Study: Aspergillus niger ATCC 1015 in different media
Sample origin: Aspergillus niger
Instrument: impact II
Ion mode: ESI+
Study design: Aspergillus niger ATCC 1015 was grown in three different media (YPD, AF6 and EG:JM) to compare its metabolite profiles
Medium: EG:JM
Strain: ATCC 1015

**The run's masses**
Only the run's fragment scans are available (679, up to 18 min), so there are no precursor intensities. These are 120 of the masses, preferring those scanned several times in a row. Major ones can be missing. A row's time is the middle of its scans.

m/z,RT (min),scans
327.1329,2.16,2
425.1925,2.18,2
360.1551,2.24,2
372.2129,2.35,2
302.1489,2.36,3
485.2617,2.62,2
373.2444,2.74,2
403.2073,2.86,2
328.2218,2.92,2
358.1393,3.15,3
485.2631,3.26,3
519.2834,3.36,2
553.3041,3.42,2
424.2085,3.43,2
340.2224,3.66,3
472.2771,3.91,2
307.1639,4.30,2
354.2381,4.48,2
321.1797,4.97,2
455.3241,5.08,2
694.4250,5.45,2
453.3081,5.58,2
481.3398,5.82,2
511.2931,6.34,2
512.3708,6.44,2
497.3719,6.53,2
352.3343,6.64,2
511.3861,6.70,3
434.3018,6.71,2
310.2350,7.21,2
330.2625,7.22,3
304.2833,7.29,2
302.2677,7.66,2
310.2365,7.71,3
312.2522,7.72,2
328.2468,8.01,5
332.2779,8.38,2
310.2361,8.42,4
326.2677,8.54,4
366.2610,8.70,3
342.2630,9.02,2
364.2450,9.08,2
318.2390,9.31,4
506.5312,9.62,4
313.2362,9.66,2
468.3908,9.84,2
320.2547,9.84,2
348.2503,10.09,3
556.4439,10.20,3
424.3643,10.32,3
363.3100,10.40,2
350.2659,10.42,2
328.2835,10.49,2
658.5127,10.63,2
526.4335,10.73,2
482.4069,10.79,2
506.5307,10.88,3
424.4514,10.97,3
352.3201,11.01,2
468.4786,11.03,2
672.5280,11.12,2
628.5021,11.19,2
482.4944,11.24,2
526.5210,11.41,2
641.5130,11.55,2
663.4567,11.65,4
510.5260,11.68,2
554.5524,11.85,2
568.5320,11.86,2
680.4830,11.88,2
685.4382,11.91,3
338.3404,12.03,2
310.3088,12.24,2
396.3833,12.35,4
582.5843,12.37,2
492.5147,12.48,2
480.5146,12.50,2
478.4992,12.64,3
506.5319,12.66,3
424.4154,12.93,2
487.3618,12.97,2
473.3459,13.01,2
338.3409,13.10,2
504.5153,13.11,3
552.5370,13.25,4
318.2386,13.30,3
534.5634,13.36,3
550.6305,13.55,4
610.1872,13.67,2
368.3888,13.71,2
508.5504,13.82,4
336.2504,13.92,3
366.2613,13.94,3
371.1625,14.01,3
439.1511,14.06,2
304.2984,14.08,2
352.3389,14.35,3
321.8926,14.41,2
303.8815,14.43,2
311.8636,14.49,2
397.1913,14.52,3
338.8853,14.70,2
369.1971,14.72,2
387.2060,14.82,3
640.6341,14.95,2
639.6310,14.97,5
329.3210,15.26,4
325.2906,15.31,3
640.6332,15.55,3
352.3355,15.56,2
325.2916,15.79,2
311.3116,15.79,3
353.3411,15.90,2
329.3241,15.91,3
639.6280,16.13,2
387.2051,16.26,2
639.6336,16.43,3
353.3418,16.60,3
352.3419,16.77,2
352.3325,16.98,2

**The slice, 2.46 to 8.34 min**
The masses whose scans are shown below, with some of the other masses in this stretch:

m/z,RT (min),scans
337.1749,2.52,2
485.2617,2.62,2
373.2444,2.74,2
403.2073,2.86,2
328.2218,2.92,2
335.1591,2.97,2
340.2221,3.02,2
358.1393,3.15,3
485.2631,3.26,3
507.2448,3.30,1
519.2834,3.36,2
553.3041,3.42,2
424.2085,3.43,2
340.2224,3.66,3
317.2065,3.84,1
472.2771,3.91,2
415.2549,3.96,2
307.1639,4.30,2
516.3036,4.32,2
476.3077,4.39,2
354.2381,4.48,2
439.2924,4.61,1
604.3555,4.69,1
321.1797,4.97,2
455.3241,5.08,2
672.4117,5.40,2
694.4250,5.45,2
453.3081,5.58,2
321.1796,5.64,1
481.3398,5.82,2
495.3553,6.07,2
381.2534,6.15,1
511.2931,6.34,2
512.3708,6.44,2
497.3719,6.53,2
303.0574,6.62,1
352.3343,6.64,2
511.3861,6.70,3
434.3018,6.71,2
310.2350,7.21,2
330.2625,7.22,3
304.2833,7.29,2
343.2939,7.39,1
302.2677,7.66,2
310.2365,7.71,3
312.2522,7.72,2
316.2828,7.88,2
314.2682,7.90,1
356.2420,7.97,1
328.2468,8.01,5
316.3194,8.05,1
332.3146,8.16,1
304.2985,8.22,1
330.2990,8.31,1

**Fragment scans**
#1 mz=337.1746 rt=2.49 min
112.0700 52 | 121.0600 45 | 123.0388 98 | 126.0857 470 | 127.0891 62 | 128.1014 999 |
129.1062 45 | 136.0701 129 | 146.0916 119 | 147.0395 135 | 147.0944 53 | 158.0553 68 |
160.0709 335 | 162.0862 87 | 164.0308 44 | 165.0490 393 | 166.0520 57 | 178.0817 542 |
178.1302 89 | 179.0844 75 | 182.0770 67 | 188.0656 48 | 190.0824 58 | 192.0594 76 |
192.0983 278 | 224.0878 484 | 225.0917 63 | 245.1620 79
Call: Ion C17H25N2O5+, likely [M+H]+ of C17H24N2O5; structure open. Some main peaks are unassigned, so the spectrum may be mixed.

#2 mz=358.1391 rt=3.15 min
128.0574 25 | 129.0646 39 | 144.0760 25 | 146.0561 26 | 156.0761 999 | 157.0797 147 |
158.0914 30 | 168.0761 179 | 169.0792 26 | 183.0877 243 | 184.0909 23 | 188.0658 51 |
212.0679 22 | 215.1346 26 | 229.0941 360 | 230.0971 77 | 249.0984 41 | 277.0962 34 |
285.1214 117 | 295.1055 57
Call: Tentative composition C18H20N3O5+. Estimated probability 0.59.
Peak formulas, by exact mass:
- 156.0761 C6H10N3O2+
- 168.0761 C7H10N3O2+ loss of C11H10O3
- 188.0658 C6H10N3O4+ loss of C12H10O
- 285.1214 C16H17N2O3+ loss of C2H3NO2
- 295.1055 C17H15N2O3+ loss of CH5NO2

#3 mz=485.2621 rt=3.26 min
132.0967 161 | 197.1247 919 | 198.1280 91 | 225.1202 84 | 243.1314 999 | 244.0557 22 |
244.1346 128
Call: Composition C22H37N4O8+; not identified further. A better scan would help confirm this. Estimated probability 0.96.
Peak formulas, by exact mass:
- 197.1247 C5H17N4O4+
- 225.1202 C6H17N4O5+

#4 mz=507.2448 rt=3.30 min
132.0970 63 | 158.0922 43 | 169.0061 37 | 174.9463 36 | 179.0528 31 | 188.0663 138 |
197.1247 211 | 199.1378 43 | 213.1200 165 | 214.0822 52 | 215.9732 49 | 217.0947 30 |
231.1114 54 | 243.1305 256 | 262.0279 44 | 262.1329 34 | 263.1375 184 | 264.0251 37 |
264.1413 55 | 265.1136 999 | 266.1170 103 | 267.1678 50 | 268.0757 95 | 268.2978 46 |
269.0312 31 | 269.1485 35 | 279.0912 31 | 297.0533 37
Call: Tentative composition C22H36N4NaO8+. This ion alone may not settle the call. Estimated probability 0.84.

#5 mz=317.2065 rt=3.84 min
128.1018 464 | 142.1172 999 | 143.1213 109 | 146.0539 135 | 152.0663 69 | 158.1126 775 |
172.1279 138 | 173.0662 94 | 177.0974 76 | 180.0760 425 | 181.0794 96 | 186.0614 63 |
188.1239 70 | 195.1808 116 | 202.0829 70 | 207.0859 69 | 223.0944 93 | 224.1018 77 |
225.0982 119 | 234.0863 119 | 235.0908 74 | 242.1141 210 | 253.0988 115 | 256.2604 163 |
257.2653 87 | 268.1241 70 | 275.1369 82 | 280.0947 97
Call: Tentative composition C15H29N2O5+. The call may need more than this one scan. Some main peaks are unassigned, so the spectrum may be mixed.

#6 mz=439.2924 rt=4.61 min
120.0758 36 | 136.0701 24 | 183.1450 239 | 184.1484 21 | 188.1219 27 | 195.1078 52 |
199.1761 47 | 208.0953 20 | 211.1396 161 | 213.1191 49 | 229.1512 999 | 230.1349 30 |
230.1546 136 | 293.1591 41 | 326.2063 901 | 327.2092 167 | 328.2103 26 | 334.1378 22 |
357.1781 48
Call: Ion C22H39N4O5+, likely [M+H]+ of C22H38N4O5; structure open.

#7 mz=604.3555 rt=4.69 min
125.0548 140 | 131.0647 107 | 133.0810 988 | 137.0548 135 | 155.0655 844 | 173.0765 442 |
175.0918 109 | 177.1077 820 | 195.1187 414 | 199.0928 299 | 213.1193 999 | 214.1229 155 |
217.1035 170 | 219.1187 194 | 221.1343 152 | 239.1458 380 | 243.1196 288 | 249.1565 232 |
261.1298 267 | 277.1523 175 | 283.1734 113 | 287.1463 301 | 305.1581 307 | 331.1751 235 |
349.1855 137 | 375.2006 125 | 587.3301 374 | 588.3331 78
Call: Tentative composition C26H54NO14+. Some main peaks are unassigned, so the spectrum may be mixed.

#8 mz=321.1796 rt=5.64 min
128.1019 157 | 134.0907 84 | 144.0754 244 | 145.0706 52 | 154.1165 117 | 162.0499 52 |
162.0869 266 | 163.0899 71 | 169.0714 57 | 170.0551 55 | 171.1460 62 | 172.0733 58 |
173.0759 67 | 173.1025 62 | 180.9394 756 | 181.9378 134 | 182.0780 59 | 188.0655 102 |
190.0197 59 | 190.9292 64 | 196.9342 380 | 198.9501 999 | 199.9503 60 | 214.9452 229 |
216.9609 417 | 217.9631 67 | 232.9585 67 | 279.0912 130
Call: Tentative composition C17H25N2O4+. The call may need more than this one scan. Some main peaks are unassigned, so the spectrum may be mixed.

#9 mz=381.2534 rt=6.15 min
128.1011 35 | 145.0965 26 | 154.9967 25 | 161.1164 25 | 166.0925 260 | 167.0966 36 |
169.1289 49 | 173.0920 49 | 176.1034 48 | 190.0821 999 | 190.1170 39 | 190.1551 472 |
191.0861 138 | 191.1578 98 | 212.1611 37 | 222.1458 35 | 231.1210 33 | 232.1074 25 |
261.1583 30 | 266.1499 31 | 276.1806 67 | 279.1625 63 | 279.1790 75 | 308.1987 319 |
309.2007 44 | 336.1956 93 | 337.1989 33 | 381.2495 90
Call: Composition C24H33N2O2+; not identified further. Some main peaks are unassigned, so the spectrum may be mixed.

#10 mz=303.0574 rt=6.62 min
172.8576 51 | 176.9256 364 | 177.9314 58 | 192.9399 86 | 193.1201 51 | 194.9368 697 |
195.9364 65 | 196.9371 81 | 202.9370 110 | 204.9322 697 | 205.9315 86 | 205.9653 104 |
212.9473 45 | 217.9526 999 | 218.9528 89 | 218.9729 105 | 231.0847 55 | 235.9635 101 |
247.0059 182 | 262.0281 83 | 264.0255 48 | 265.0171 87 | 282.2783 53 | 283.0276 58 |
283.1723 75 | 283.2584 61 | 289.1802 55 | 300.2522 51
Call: Reads as inorganic or metal-containing ion. Estimated probability 0.80.

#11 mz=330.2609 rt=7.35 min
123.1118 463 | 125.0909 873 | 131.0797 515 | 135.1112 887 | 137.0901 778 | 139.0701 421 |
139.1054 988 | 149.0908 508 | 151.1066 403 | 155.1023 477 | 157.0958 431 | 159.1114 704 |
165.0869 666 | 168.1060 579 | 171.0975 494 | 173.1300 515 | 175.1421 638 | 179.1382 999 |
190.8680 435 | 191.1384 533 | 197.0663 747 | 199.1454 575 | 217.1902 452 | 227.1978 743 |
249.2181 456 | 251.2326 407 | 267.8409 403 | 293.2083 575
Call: Tentative composition C18H36NO4+. A better scan would help confirm this. Some main peaks are unassigned, so the spectrum may be mixed.

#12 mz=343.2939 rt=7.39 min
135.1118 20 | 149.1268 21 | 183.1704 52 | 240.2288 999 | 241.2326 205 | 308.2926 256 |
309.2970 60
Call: Composition C19H39N2O3+; not identified further. Some main peaks are unassigned, so the spectrum may be mixed.

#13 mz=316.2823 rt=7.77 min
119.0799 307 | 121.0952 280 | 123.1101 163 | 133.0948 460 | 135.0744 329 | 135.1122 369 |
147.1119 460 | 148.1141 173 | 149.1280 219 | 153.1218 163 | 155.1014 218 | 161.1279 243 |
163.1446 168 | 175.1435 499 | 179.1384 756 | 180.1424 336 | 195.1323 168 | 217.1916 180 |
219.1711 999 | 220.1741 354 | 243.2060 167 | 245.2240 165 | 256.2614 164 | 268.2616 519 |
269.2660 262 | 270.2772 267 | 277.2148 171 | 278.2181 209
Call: Tentative composition C18H38NO3+. A better scan would help confirm this. Some main peaks are unassigned, so the spectrum may be mixed.

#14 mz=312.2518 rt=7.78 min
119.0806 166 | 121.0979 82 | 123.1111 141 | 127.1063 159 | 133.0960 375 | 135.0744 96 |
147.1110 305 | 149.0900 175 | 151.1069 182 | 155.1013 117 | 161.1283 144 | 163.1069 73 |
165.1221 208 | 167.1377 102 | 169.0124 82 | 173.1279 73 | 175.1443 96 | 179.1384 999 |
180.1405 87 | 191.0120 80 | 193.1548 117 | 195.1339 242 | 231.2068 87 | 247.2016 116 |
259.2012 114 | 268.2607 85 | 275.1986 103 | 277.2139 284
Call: Tentative composition C18H34NO3+. A better scan would help confirm this. Some main peaks are unassigned, so the spectrum may be mixed.

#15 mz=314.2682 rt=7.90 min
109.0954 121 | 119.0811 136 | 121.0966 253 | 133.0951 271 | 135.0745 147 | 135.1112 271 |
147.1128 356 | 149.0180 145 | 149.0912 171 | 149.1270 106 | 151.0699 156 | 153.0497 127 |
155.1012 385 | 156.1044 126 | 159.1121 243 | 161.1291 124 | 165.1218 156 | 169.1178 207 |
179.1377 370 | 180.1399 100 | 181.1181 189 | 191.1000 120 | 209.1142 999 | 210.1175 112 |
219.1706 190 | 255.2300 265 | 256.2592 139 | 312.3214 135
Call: Tentative composition C18H36NO3+. Some main peaks are unassigned, so the spectrum may be mixed.

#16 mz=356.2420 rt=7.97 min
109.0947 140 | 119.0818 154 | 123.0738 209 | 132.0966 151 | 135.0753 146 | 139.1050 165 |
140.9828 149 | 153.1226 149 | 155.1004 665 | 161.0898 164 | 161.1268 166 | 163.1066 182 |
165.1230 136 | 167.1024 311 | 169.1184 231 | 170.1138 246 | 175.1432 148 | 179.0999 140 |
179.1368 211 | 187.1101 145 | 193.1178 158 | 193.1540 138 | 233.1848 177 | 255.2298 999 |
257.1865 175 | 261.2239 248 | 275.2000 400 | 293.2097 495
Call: Tentative composition C19H34NO5+. Some main peaks are unassigned, so the spectrum may be mixed.

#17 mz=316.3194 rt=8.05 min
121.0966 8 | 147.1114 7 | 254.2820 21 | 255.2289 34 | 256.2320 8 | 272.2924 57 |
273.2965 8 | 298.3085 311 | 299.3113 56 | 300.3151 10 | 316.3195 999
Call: Tentative composition C19H42NO2+. Estimated probability 0.85.
Peak formulas, by exact mass:
- 254.2820 C17H36N+ loss of C2H6O2
- 272.2924 C17H38NO+ loss of C2H4O
- 298.3085 C19H40NO+ loss of H2O
- 316.3195 C19H42NO2+ precursor

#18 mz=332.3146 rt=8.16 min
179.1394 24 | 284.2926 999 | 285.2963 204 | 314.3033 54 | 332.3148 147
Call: Ion C19H42NO3+, likely [M+H]+ of C19H41NO3; structure open. Estimated probability 0.77.
Candidates for C19H41NO3 [M+H]+, with the chance of each:
- CCCCCCCCCCCCCCC[N+]([O-])(CCO)CCO (in silico): 20%
- other: 80%
Peak formulas, by exact mass:
- 284.2926 C18H38NO+ loss of CH4O2
- 314.3033 C19H40NO2+ loss of H2O
- 332.3148 C19H42NO3+ precursor

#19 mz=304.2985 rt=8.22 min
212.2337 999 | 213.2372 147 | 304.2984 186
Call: Composition C21H38N+; not identified further. A better scan would help confirm this. Some main peaks are unassigned, so the spectrum may be mixed.

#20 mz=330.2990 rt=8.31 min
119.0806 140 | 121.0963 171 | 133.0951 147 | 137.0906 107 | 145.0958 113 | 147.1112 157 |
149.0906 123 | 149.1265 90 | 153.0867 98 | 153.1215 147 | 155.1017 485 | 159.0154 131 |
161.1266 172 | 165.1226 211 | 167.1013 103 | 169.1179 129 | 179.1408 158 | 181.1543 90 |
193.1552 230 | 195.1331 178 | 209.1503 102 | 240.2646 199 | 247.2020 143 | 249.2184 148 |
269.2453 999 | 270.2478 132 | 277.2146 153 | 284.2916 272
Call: Tentative composition C19H40NO3+. Some main peaks are unassigned, so the spectrum may be mixed.

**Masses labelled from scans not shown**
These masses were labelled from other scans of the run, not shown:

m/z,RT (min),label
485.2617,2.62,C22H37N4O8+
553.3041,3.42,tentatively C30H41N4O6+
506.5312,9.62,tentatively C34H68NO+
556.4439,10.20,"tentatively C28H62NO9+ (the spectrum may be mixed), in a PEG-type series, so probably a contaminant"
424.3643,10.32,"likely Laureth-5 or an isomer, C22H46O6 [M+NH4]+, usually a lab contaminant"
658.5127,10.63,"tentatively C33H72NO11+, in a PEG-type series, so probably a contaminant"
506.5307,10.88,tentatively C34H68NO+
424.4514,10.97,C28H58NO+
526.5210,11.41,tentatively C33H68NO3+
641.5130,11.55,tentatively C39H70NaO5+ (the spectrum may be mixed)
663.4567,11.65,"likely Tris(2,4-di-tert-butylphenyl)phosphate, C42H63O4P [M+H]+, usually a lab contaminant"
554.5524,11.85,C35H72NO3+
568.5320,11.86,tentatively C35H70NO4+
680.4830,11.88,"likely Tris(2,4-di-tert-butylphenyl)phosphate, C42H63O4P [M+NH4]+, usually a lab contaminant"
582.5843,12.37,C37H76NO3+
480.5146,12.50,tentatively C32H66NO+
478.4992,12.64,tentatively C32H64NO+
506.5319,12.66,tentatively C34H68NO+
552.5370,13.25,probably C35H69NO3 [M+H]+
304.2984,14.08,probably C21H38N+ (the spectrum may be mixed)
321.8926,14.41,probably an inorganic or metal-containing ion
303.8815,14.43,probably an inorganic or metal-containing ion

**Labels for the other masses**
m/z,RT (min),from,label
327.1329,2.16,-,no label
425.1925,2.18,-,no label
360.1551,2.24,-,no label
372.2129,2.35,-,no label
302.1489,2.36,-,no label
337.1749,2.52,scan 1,probably C17H24N2O5 [M+H]+ (the spectrum may be mixed)
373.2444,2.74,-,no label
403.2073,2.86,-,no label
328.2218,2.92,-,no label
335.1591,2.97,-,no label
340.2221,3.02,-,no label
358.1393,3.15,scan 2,tentatively C18H20N3O5+
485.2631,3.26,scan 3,probably C22H37N4O8+
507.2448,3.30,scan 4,tentatively C22H36N4NaO8+
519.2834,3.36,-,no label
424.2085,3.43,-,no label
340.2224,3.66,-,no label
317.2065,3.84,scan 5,tentatively C15H29N2O5+ (the spectrum may be mixed)
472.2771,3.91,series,"likely an ethoxylated polymer, in a series with steps of C2H4O"
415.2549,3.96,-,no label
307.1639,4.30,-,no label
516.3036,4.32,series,"likely an ethoxylated polymer, in a series with steps of C2H4O"
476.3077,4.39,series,"likely an ethoxylated polymer, in a series with steps of C2H4O"
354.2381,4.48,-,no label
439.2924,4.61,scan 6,probably C22H38N4O5 [M+H]+
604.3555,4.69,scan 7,"tentatively C26H54NO14+ (the spectrum may be mixed), in a PEG-type series, so probably a contaminant"
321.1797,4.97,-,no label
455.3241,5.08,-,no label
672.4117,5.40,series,"likely an ethoxylated polymer, in a series with steps of C2H4O"
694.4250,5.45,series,"likely an ethoxylated polymer, in a series with steps of C2H4O"
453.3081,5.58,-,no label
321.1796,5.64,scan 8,tentatively C17H25N2O4+ (the spectrum may be mixed)
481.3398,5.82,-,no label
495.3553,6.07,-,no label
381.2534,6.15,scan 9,probably C24H33N2O2+ (the spectrum may be mixed)
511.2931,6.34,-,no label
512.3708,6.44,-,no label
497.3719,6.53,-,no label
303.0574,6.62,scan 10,probably an inorganic or metal-containing ion
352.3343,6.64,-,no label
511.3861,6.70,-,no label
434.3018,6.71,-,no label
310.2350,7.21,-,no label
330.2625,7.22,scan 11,tentatively C18H36NO4+ (the spectrum may be mixed)
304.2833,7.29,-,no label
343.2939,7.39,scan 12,probably C19H39N2O3+ (the spectrum may be mixed)
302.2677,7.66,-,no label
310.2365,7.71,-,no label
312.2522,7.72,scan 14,tentatively C18H34NO3+ (the spectrum may be mixed)
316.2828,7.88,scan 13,tentatively C18H38NO3+ (the spectrum may be mixed)
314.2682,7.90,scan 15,tentatively C18H36NO3+ (the spectrum may be mixed)
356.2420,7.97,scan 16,tentatively C19H34NO5+ (the spectrum may be mixed)
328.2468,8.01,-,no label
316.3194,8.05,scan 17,tentatively C19H42NO2+
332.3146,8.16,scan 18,probably C19H41NO3 [M+H]+
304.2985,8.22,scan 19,probably C21H38N+ (the spectrum may be mixed)
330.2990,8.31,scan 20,tentatively C19H40NO3+ (the spectrum may be mixed)
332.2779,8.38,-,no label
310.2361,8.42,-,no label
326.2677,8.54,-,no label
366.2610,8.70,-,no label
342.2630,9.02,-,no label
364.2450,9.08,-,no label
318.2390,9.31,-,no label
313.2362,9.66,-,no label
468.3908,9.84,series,"likely an ethoxylated polymer, in a series with steps of C2H4O"
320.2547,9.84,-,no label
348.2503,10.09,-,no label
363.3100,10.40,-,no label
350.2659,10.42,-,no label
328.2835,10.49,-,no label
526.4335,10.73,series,"likely an ethoxylated polymer, in a series with steps of C2H4O"
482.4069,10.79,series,"likely an ethoxylated polymer, in a series with steps of C2H4O"
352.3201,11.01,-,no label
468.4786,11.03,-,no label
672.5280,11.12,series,"likely an ethoxylated polymer, in a series with steps of C2H4O"
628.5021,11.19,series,"likely an ethoxylated polymer, in a series with steps of C2H4O"
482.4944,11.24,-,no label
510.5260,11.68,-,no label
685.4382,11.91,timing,"probably [M+Na]+ of the molecule that gives 680.4830 (likely Tris(2,4-di-tert-butylphenyl)phosphate), usually a lab contaminant"
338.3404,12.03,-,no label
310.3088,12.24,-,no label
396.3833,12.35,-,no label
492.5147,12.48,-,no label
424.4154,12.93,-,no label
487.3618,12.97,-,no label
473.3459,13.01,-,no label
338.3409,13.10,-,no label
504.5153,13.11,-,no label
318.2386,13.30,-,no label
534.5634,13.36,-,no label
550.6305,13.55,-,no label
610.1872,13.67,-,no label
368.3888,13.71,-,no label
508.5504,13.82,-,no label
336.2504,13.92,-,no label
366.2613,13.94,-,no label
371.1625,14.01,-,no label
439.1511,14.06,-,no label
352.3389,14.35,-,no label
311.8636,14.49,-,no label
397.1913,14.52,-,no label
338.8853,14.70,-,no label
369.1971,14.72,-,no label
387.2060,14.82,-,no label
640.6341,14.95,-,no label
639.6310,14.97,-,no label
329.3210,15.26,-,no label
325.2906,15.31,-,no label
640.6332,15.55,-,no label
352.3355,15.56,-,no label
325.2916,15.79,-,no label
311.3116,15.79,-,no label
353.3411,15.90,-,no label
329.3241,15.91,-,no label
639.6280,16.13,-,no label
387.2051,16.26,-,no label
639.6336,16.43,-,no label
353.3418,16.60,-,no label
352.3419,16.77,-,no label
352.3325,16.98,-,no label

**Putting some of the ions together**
- At 11.88 min, 2 masses probably come from one molecule, likely Tris(2,4-di-tert-butylphenyl)phosphate (C42H63O4P), usually a lab contaminant: 680.4830 [M+NH4]+ and 685.4382 [M+Na]+.